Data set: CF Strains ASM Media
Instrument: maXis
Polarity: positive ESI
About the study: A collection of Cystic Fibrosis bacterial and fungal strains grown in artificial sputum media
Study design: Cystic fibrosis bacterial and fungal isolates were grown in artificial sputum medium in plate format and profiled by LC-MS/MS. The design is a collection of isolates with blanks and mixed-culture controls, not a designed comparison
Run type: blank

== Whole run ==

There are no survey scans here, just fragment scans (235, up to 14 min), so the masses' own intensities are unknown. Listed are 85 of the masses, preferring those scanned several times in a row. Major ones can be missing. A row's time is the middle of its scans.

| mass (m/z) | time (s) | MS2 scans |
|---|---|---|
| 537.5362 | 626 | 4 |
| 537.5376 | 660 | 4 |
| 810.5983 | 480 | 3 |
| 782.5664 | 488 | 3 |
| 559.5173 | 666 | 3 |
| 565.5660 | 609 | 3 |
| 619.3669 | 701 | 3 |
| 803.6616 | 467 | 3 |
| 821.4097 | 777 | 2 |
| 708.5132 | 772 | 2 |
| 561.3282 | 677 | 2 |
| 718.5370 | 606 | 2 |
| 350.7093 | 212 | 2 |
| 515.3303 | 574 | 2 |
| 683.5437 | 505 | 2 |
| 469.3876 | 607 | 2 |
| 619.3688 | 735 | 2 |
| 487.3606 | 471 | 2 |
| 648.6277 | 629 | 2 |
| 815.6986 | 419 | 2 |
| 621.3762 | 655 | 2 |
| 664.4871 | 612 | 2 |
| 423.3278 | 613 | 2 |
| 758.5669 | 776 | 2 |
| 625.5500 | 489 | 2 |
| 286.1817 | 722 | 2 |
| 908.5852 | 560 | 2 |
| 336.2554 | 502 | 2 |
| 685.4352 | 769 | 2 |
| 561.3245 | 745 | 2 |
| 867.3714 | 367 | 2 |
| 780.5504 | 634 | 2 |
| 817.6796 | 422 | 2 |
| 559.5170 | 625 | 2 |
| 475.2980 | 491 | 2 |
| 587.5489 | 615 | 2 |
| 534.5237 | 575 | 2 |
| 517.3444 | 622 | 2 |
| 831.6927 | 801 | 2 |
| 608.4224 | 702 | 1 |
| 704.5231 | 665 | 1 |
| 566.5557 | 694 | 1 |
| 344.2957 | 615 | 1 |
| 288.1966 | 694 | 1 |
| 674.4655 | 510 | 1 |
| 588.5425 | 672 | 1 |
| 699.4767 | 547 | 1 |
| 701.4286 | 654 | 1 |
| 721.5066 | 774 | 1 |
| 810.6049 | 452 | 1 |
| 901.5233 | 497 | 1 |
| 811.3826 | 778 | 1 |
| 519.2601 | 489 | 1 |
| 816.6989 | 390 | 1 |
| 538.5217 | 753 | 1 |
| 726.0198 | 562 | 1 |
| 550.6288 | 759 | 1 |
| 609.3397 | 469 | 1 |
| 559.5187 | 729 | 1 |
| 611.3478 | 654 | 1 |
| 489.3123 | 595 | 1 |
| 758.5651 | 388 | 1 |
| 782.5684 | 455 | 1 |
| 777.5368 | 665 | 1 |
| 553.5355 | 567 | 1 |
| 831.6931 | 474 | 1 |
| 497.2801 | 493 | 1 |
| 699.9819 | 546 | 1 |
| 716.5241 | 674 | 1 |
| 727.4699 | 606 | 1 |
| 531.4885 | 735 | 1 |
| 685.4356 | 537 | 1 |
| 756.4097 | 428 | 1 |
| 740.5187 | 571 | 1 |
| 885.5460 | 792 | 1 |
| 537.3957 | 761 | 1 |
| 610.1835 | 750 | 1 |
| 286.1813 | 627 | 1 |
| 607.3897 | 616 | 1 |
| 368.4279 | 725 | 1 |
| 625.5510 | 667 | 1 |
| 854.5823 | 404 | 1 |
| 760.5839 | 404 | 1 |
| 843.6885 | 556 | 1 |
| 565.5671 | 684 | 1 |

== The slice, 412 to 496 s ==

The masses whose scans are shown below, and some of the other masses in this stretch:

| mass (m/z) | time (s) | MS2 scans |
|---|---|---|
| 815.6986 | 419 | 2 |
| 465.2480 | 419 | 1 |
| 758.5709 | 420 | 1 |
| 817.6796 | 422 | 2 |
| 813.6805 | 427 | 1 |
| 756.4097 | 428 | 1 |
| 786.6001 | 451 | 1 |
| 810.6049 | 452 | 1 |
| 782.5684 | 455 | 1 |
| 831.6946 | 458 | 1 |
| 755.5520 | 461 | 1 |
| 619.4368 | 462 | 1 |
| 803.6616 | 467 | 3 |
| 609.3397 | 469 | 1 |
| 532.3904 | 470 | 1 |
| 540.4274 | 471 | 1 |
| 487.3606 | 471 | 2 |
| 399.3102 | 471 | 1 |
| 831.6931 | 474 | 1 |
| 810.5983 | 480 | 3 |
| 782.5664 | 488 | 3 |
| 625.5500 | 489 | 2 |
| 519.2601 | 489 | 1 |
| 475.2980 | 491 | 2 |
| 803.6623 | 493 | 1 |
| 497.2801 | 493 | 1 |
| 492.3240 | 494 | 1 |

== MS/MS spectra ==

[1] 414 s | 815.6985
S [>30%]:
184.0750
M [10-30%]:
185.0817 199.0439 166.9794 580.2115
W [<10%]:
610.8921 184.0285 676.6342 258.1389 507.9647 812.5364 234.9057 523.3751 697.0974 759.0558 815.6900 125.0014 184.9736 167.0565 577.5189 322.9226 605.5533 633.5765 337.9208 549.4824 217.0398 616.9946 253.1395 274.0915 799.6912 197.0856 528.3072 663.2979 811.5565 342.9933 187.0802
Level 3: SM 42:1;O2 | C47H95N2O6P | [M+H]+.
Annotated peaks:
676.6342 C40H87NO4P+ (loss of C7H9NO2)
184.0750 C12H10NO+

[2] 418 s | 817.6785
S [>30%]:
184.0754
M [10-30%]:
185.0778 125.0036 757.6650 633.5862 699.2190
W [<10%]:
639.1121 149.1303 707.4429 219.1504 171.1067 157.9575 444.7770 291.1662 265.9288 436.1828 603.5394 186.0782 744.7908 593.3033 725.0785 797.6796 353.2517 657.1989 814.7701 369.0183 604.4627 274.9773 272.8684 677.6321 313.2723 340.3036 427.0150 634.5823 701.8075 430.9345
Likely the lipid PC O-38:2 (C46H90NO7P, [M+NH4]+). (p = 0.74).
Annotated peaks:
633.5862 C41H77O4+
313.2723 C19H37O3+
184.0754 C12H10NO+

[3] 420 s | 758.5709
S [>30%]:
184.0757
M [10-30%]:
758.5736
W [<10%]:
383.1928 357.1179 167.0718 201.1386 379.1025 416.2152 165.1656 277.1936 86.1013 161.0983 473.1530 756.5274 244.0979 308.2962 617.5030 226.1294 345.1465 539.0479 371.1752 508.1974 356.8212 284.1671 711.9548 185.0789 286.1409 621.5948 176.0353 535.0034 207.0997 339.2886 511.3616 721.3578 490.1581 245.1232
Ion C42H81NO8P+, likely [M+H]+ of C42H80NO8P; structure open. (p = 0.94).
Annotated peaks:
758.5736 C42H81NO8P+ precursor
371.1752 C22H28O3P+
339.2886 C21H39O3+
308.2962 C20H38NO+
286.1409 C10H25NO6P+
244.0979 C14H14NO3+
184.0757 C12H10NO+
176.0353 C9H6NO3+

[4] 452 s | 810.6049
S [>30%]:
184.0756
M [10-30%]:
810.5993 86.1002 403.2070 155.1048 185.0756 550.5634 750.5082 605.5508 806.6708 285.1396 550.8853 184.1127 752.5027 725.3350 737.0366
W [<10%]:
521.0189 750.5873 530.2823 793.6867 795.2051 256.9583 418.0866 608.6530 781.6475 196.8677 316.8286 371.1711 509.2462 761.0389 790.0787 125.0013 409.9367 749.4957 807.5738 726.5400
Likely the lipid PC 38:4 (C46H84NO8P, [M+H]+). (p = 0.84).
Annotated peaks:
810.5993 C46H85NO8P+ precursor
726.5400 C41H77NO7P+ (loss of C5H8O)
605.5508 C39H73O4+
184.1127 C13H14N+
184.0756 C12H10NO+

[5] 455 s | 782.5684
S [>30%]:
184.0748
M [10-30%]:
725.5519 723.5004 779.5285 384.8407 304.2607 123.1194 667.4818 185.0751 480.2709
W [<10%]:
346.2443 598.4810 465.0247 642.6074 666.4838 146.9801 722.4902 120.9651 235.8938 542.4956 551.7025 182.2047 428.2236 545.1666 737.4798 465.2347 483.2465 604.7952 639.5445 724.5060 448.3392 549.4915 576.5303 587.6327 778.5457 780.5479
Likely the lipid PC 36:4 (C44H80NO8P, [M+H]+). (p = 0.74).
Annotated peaks:
725.5519 C42H78O7P+ (loss of C2H3NO)
723.5004 C41H72O8P+ (loss of C3H9N)
667.4818 C42H68O4P+
666.4838 C38H69NO6P+ (loss of C6H12O2)
639.5445 C39H76O4P+ (loss of C5H5NO4)
542.4956 C36H64NO2+
480.2709 C22H43NO8P+

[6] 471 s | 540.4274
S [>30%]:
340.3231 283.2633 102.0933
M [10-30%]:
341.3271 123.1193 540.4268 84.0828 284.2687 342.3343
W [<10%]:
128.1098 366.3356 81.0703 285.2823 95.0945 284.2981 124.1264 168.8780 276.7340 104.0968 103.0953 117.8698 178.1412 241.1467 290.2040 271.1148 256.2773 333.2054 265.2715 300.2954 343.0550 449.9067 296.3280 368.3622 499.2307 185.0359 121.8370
Ion C31H58NO6+, likely [M+H]+ of C31H57NO6; structure open. (p = 0.75).
Annotated peaks:
540.4268 C31H58NO6+ precursor
366.3356 C23H44NO2+ (loss of C8H14O4)
342.3343 C21H44NO2+ (loss of C10H14O4)
340.3231 C21H42NO2+
283.2633 C18H35O2+
81.0703 C6H9+
Chance of each structure for C31H57NO6 [M+H]+:
CCCCCCCCCCCCCCCC(=O)OCCN1C(C)(C)CC(OC(=O)CCC(=O)O)CC1(C)C (in silico) 23%
other 77%

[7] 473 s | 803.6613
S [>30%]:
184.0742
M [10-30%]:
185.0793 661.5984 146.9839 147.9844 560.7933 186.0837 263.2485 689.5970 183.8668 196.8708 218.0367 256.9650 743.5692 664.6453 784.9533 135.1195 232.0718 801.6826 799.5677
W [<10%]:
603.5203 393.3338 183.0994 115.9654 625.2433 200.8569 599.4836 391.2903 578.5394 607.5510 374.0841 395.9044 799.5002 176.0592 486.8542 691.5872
Tentative composition C45H92N2O7P+.
Annotated peaks:
607.5510 C34H76N2O4P+ (loss of C11H16O3)
232.0718 C9H15NO4P+
146.9839 C4H4O4P+

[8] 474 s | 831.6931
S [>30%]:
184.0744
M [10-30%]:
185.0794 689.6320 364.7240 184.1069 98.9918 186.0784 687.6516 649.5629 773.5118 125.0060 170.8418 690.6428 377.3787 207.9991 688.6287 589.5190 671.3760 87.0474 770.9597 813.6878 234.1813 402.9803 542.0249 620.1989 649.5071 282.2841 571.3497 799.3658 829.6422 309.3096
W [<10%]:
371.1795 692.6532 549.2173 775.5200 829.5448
Tentative composition C47H96N2O7P+.

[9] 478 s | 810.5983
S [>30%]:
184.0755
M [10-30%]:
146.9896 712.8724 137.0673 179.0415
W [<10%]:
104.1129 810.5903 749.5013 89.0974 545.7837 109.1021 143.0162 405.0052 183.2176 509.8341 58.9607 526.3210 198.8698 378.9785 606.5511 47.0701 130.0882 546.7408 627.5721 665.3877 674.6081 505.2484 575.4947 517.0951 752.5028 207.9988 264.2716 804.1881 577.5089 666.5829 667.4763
phosphatidylcholine; PC 38:4; C46H84NO8P; [M+H]+.
Annotated peaks:
674.6081 C43H80NO4+ (loss of C3H5O4P)
627.5721 C42H75O3+ (loss of C4H10NO5P)
184.0755 C12H10NO+
109.1021 C8H13+
89.0974 C5H13O+

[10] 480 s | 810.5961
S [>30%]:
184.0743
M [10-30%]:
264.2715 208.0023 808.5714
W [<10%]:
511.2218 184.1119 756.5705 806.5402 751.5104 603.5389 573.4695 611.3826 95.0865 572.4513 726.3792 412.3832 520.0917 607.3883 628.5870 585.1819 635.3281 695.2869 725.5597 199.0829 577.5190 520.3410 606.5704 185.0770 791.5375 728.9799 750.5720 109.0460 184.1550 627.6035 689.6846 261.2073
Likely the lipid PC 38:4 (C46H84NO8P, [M+H]+). (p = 0.74).
Annotated peaks:
756.5705 C46H79NO5P+ (loss of 3 H2O)
603.5389 C39H71O4+
577.5190 C37H69O4+
520.3410 C26H51NO7P+
261.2073 C14H29O4+
184.1119 C13H14N+
95.0865 C7H11+

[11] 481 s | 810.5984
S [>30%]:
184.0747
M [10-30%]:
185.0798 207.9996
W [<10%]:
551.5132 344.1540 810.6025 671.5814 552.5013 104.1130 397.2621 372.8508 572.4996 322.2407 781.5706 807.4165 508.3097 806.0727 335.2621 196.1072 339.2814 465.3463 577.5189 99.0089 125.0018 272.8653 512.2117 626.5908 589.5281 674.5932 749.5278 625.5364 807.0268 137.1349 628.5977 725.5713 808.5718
phosphatidylcholine; PC 38:4; C46H84NO8P; [M+H]+.
Annotated peaks:
810.6025 C46H85NO8P+ precursor
781.5706 C45H82O8P+ (loss of CH3N)
577.5189 C37H69O4+
552.5013 C34H66NO4+
207.9996 C5H7NO6P+
99.0089 C4H3O3+

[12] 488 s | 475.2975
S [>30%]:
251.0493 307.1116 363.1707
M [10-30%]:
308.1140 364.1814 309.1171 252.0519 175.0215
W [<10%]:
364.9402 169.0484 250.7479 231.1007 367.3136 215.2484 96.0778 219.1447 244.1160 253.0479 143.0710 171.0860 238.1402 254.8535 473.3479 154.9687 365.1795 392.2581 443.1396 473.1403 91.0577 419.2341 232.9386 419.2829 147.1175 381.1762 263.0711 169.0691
Tentative composition C28H44O4P+.

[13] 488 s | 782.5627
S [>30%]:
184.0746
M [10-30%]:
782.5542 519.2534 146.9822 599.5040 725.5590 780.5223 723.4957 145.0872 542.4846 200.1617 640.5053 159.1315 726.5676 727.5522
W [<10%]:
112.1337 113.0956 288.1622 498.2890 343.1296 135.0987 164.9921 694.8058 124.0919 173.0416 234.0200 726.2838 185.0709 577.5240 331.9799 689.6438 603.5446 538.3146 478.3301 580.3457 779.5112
The ion is C44H81NO8P+. A better scan would help confirm this. (p = 0.97).
Annotated peaks:
723.4957 C41H72O8P+ (loss of C3H9N)
640.5053 C37H71NO5P+ (loss of C7H10O3)
603.5446 C36H76O4P+ (loss of C8H5NO4)
599.5040 C39H67O4+ (loss of C5H14NO4P)
478.3301 C24H49NO6P+
343.1296 C16H24O6P+
145.0872 C7H13O3+
113.0956 C7H13O+

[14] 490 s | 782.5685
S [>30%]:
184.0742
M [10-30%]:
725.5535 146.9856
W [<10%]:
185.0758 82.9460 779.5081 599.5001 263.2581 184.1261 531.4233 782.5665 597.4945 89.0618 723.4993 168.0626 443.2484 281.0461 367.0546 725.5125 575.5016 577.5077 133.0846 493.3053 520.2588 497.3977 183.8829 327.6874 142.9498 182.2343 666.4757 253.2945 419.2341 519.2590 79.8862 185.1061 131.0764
Lipid PC 36:4 (C44H80NO8P, [M+H]+); chains and positions are not fixed. (p = 0.97).
Annotated peaks:
782.5665 C44H81NO8P+ precursor
725.5535 C42H78O7P+ (loss of C2H3NO)
725.5125 C41H74O8P+ (loss of C3H7N)
723.4993 C41H72O8P+ (loss of C3H9N)
575.5016 C37H67O4+
493.3053 C28H46O5P+

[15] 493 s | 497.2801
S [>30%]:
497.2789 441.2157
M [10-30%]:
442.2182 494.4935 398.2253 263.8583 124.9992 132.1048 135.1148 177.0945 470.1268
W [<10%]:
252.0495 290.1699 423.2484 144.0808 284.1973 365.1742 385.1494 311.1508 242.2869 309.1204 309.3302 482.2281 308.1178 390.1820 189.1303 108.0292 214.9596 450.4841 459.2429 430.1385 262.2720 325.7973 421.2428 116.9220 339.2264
Tentative composition C28H43NaO4P+. This ion alone may not settle the call.

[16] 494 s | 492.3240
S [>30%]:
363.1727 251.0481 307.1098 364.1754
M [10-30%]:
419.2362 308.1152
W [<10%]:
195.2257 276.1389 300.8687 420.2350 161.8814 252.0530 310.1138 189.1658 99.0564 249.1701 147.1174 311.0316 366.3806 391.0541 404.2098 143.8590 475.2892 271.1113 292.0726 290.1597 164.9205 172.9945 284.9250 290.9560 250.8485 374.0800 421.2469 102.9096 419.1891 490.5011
Tentatively bis(2,4-ditert-butylphenyl) hydrogen phosphate, CC(C)(C)c1ccc(OP(=O)(O)Oc2ccc(C(C)(C)C)cc2C(C)(C)C)c(C(C)(C)C)c1 (C28H43O4P, [M+NH4]+). (p = 0.58). Class: Organic phosphoric acids and derivatives.
Annotated peaks:
421.2469 C24H38O4P+ (loss of C4H9N)
419.2362 C24H36O4P+ (loss of C4H11N)
363.1727 C20H28O4P+ (loss of C8H19N)
307.1098 C16H20O4P+ (loss of C12H27N)
271.1113 C13H20O4P+
147.1174 C11H15+
Chance of each structure for C28H43O4P [M+NH4]+:
bis(2,4-ditert-butylphenyl) hydrogen phosphate, CC(C)(C)c1ccc(OP(=O)(O)Oc2ccc(C(C)(C)C)cc2C(C)(C)C)c(C(C)(C)C)c1 58%
bis(2,6-ditert-butylphenyl) hydrogen phosphate, CC(C)(C)c1cccc(C(C)(C)C)c1OP(=O)(O)Oc1c(C(C)(C)C)cccc1C(C)(C)C 4%
bis(3,5-ditert-butylphenyl) hydrogen phosphate, CC(C)(C)c1cc(OP(=O)(O)Oc2cc(C(C)(C)C)cc(C(C)(C)C)c2)cc(C(C)(C)C)c1 3%
other 35%

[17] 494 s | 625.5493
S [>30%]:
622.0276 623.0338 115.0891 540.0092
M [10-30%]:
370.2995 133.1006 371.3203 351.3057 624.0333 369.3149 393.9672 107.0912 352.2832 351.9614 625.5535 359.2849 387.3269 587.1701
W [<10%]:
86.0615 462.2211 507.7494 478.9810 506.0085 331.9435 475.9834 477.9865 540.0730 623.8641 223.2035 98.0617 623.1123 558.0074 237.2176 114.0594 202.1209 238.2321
The ion is C37H73N2O5+. A better scan would help confirm this. Some main peaks are unassigned, so the spectrum may be mixed.

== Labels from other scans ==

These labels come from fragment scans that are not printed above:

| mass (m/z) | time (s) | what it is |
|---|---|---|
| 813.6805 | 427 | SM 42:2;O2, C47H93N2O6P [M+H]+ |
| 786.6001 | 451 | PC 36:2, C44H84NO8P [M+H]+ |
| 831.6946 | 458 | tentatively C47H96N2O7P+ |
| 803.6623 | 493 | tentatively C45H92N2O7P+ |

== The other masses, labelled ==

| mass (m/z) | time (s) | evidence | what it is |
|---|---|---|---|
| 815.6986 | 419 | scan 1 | SM 42:1;O2, C47H95N2O6P [M+H]+ |
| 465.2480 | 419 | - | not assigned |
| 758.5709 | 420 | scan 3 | probably C42H80NO8P [M+H]+ |
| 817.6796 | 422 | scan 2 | likely PC O-38:2, C46H90NO7P [M+NH4]+ |
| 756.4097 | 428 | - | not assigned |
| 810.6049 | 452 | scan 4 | likely PC 38:4, C46H84NO8P [M+H]+ |
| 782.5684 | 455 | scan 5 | likely PC 36:4, C44H80NO8P [M+H]+ |
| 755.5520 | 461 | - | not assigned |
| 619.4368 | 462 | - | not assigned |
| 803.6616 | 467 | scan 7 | tentatively C45H92N2O7P+ |
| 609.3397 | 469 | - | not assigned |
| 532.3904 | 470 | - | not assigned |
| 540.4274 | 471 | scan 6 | probably C31H57NO6 [M+H]+ |
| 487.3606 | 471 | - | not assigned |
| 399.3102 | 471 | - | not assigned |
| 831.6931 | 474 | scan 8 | tentatively C47H96N2O7P+ |
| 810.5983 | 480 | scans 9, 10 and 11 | PC 38:4, C46H84NO8P [M+H]+ |
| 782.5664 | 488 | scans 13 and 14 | PC 36:4, C44H80NO8P [M+H]+ |
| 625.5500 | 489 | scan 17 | probably C37H73N2O5+ (the spectrum may be mixed) |
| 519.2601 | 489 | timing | probably [M+2Na-H]+ of the molecule that gives 492.3240 (C28H43O4P), usually a lab contaminant |
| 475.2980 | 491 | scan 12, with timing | probably [M+H]+ of the molecule that gives 492.3240 (C28H43O4P), usually a lab contaminant |
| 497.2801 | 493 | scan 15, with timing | probably [M+Na]+ of the molecule that gives 492.3240 (C28H43O4P), usually a lab contaminant |
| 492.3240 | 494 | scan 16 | tentatively bis(2,4-ditert-butylphenyl) hydrogen phosphate, C28H43O4P [M+NH4]+, usually a lab contaminant |

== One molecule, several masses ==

- At 494 s, 4 masses probably come from one molecule, tentatively bis(2,4-ditert-butylphenyl) hydrogen phosphate (C28H43O4P), usually a lab contaminant: 492.3240 [M+NH4]+, 475.2980 [M+H]+, 497.2801 [M+Na]+ and 519.2601 [M+2Na-H]+.